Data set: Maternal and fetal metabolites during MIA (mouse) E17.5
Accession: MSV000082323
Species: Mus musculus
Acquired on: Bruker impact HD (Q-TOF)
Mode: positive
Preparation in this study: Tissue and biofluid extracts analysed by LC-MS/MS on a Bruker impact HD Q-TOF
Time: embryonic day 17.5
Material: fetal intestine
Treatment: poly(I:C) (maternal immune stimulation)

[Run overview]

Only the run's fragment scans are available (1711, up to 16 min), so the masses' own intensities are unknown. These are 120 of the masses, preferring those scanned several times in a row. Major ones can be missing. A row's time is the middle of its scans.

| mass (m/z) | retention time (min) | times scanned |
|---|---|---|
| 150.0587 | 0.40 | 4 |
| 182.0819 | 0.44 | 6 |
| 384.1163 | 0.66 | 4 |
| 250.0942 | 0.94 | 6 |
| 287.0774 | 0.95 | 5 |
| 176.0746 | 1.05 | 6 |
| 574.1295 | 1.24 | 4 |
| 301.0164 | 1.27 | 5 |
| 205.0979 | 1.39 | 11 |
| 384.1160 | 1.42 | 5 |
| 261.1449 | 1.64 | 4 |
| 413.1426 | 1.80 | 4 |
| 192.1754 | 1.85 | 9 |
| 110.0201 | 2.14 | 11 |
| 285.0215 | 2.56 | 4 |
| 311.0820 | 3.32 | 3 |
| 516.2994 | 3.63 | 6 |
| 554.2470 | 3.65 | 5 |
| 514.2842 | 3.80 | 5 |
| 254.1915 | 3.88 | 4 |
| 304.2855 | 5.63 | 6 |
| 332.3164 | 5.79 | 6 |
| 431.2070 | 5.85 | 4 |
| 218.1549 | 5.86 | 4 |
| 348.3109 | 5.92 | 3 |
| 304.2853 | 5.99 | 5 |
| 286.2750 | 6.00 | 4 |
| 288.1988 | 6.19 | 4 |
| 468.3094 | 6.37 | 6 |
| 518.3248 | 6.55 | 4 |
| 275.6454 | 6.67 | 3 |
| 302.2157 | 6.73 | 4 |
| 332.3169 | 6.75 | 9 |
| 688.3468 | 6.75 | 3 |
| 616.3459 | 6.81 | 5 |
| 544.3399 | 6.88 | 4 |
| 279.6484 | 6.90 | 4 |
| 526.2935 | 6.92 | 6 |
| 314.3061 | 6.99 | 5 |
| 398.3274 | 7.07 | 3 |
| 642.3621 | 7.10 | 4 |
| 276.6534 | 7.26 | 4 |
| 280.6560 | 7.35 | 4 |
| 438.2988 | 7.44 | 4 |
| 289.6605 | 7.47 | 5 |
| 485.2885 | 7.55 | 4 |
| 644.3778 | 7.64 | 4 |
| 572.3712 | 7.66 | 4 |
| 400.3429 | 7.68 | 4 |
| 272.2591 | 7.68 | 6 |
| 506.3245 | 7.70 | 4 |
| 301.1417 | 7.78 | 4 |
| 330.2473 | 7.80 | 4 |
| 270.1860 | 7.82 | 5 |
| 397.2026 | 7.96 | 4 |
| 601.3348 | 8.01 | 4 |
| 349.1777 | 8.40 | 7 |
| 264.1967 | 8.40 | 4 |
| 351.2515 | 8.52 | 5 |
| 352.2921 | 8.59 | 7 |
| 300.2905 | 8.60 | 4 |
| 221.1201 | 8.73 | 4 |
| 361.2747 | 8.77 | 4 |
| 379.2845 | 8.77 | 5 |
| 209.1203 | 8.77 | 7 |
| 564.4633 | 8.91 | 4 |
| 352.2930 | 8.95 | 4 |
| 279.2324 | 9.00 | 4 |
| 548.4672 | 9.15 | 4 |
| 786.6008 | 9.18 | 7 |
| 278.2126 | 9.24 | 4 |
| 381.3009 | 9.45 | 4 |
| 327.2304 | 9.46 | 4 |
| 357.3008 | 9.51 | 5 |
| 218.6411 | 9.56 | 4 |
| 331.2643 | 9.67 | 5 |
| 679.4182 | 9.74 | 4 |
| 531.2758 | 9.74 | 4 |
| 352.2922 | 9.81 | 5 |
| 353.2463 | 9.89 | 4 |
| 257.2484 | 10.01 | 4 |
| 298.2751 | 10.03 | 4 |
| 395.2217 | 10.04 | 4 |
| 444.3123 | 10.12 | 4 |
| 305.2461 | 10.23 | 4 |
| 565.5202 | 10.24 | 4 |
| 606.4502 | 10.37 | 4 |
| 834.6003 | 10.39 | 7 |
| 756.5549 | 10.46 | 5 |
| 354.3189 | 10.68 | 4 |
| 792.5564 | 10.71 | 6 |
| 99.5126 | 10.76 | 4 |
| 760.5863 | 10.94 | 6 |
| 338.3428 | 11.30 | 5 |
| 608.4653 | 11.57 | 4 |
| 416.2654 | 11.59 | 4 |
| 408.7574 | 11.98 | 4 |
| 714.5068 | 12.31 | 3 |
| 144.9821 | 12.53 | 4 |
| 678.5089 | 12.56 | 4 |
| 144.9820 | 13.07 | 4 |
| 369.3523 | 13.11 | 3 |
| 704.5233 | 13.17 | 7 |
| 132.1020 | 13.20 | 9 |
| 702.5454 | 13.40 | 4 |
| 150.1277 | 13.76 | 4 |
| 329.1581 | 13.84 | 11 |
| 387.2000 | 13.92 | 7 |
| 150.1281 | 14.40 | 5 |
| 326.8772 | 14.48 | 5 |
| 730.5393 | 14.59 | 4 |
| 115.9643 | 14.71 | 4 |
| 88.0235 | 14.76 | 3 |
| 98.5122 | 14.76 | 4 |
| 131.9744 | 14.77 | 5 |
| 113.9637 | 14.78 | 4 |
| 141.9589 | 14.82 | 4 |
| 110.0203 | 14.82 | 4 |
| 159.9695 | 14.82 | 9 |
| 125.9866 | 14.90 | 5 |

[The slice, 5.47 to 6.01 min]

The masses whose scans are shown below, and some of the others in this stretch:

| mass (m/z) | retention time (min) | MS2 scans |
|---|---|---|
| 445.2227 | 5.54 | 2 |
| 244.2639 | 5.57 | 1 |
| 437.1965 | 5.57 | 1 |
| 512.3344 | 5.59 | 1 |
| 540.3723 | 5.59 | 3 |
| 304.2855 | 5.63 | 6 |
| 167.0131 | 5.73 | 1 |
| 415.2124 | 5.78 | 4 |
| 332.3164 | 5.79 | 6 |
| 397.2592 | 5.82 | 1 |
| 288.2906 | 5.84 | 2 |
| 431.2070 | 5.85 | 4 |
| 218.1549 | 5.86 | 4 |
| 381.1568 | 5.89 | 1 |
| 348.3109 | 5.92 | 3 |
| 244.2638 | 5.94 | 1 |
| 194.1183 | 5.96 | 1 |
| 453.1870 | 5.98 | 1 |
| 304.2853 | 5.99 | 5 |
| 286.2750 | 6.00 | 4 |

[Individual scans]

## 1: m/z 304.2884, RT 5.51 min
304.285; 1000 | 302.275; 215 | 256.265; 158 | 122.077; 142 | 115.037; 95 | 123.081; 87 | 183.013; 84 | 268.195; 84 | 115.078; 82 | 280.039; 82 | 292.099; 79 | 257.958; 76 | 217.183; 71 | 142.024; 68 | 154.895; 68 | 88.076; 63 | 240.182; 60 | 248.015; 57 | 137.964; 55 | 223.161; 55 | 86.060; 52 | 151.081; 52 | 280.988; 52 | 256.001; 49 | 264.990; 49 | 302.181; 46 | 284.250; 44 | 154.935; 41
Fragments with one fitting formula: 88.076 C4H10NO+, 86.060 C4H8NO+. No confident formula. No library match.

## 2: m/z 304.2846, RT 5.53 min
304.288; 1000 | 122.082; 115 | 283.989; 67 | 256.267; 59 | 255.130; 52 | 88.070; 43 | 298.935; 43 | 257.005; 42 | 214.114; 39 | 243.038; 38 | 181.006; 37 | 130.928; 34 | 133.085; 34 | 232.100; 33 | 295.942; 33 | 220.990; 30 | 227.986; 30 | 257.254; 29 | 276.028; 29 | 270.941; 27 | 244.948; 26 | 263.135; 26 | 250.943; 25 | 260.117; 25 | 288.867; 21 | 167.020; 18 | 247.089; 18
Ion formula probably C17H38NO3+.

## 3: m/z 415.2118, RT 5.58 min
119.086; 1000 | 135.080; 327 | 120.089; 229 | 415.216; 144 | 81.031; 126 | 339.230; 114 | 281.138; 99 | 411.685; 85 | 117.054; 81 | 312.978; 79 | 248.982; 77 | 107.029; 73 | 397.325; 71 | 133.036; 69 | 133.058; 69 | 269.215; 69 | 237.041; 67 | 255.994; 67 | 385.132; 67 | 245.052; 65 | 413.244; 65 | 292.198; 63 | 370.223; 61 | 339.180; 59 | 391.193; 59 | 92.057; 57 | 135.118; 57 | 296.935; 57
Fragment formulas: 281.138 C15H21O5+, 135.080 C9H11O+, 119.086 C9H11+, 117.054 C5H9O3+. C24H31O6+; most likely C24H30O6 as [M+H]+. No structure assigned. Confidence 0.78.

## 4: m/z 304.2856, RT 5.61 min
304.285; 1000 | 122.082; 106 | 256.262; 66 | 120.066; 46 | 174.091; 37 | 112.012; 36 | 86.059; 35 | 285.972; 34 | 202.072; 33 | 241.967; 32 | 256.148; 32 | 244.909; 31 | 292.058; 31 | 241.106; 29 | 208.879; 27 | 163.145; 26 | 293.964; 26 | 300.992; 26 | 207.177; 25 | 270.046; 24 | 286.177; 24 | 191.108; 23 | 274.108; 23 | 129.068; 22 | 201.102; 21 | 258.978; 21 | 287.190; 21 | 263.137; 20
Ion formula probably C17H38NO3+.

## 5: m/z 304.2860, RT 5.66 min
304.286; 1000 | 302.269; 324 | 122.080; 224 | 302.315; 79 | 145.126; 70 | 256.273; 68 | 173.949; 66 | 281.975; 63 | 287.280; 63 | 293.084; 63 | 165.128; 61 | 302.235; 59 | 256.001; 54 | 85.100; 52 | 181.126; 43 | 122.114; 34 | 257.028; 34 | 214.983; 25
Ion formula probably C17H38NO3+. This scan alone may not settle the call.

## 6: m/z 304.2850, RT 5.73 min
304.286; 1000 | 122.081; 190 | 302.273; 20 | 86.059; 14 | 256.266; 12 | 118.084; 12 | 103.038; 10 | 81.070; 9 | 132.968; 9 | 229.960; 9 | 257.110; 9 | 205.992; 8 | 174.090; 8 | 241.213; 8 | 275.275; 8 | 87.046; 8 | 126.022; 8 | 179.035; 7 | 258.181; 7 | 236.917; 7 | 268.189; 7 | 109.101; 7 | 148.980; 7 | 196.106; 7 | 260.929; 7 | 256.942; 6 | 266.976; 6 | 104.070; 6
Ion formula probably C17H38NO3+. Confidence 0.80.

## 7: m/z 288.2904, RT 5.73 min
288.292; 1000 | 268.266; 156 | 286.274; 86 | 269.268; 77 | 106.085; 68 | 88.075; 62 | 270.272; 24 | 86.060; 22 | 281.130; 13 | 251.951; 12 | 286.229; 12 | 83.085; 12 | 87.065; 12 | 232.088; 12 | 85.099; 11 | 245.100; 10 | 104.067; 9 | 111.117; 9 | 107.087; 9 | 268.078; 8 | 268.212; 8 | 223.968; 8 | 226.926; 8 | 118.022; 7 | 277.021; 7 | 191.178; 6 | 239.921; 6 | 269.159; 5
Ion formula probably C17H38NO2+. This scan alone may not settle the call.

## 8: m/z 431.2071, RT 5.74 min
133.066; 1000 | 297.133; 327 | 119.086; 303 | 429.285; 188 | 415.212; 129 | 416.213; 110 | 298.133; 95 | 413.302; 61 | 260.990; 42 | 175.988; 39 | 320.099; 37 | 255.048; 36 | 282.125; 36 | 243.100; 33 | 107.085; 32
Ion formula probably C24H31O7+. Confidence 0.57.

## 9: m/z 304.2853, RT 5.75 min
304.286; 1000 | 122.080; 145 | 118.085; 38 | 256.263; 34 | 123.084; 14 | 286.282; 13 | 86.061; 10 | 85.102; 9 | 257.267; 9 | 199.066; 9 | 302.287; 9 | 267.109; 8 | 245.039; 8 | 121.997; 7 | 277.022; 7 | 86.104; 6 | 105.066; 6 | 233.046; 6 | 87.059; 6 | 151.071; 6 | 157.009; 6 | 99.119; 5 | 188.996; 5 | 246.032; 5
Ion formula C17H38NO3+; adduct and structure open. This scan alone may not settle the call. Confidence 0.90.

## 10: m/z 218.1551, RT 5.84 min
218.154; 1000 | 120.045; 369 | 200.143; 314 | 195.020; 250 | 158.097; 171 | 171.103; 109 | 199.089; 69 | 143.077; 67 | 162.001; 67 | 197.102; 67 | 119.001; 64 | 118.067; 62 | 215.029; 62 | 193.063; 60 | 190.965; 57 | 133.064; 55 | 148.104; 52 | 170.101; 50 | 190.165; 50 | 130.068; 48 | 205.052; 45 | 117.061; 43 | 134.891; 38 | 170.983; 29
Ion formula probably C14H20NO+.

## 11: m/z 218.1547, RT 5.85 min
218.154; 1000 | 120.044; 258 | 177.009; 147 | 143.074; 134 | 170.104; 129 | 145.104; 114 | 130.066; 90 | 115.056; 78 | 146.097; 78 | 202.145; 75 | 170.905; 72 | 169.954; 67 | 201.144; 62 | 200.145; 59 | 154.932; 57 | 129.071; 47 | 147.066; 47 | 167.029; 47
Neutral losses: H2O to 200.145. C14H20NO+; most likely C14H19NO as [M+H]+. No structure assigned.

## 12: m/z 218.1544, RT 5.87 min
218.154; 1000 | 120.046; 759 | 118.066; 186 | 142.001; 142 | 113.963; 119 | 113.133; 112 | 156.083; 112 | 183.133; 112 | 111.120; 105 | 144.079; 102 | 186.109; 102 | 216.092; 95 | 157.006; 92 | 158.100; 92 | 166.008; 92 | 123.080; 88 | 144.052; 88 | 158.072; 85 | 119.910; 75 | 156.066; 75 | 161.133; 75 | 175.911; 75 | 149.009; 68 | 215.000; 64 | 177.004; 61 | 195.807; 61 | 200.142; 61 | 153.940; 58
C14H20NO+; most likely C14H19NO as [M+H]+. No structure assigned.

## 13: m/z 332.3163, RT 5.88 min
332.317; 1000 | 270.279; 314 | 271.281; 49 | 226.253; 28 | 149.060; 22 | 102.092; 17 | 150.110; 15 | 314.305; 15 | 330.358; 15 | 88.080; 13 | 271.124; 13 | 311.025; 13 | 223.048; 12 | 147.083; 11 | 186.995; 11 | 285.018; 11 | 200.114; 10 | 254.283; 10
Ion formula probably C19H42NO3+. This scan alone may not settle the call. Confidence 0.81.

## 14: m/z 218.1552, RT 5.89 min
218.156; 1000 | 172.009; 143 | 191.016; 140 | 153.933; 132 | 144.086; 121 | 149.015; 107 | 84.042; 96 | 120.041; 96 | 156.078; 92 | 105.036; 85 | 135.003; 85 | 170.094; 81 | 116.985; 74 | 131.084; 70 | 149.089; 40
Ion formula C14H20NO+; adduct and structure open. This scan alone may not settle the call.

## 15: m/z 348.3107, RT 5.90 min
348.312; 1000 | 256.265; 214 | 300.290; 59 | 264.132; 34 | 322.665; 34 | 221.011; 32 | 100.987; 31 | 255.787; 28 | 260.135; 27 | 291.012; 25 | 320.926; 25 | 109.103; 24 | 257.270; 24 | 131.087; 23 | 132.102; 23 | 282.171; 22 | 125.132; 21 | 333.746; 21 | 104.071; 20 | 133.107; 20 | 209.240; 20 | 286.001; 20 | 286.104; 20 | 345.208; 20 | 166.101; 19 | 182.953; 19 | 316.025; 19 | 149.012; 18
Fragments with one fitting formula: 125.132 C9H17+, 104.071 C4H10NO2+. Formula candidates: C19H42NO4+, score 0.25. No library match.

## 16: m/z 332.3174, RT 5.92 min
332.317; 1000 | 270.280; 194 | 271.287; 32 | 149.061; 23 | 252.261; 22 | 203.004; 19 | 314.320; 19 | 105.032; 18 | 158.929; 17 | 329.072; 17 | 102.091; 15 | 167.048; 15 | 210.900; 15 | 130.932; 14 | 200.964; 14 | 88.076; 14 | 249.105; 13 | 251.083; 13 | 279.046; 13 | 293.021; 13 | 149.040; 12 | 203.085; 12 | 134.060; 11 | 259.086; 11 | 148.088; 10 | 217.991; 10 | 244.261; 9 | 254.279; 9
Ion formula probably C19H42NO3+. Confidence 0.53.

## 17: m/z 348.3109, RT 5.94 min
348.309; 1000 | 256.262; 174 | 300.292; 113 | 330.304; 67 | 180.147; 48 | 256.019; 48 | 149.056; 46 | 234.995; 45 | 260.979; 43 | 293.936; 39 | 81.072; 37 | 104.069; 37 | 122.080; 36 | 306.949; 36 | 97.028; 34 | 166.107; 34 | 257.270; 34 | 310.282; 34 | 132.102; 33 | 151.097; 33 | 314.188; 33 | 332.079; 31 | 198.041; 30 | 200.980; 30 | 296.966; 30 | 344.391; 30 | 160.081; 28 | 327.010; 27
Fragments: 300.292 C18H38NO2+, 166.107 C6H16NO4+, 132.102 C6H14NO2+, 97.028 C5H5O2+. Ion formula probably C19H42NO4+.

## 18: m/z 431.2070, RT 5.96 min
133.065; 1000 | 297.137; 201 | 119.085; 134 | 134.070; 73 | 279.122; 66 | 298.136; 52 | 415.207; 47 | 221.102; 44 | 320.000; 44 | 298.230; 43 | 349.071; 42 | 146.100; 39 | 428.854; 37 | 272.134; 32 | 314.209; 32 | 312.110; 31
Fragments: 279.122 C15H19O5+, 133.065 C9H9O+. Ion formula probably C24H31O7+. Confidence 0.77.

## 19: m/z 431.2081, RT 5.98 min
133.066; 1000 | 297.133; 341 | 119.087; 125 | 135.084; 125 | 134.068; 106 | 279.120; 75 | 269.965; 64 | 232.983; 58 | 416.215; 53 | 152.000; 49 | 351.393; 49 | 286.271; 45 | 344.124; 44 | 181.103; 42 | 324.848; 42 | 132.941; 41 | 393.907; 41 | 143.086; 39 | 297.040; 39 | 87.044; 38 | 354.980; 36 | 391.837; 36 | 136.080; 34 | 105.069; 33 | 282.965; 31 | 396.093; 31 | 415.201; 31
Peaks explained: 297.133 C15H21O6+, 181.103 C14H13+, 133.066 C9H9O+. Ion formula probably C24H31O7+. Confidence 0.53.

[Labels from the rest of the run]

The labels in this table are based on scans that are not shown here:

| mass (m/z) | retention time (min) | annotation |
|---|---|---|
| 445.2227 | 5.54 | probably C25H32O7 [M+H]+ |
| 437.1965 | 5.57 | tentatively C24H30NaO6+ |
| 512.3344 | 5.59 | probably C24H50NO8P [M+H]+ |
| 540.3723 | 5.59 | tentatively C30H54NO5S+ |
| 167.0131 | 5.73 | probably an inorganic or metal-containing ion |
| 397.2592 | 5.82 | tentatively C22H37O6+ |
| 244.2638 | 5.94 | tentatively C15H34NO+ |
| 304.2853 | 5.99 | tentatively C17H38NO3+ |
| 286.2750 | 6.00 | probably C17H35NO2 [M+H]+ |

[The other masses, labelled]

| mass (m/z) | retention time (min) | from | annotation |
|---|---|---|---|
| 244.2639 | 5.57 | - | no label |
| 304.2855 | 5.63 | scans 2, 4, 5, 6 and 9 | tentatively C17H38NO3+ |
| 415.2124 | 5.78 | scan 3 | probably C24H30O6 [M+H]+ |
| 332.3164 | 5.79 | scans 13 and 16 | tentatively C19H42NO3+ |
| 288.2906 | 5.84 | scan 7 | tentatively C17H38NO2+ |
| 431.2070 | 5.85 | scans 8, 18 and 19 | tentatively C24H31O7+ |
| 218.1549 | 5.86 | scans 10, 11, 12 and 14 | probably C14H19NO [M+H]+ |
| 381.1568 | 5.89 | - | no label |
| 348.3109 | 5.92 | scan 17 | tentatively C19H42NO4+ |
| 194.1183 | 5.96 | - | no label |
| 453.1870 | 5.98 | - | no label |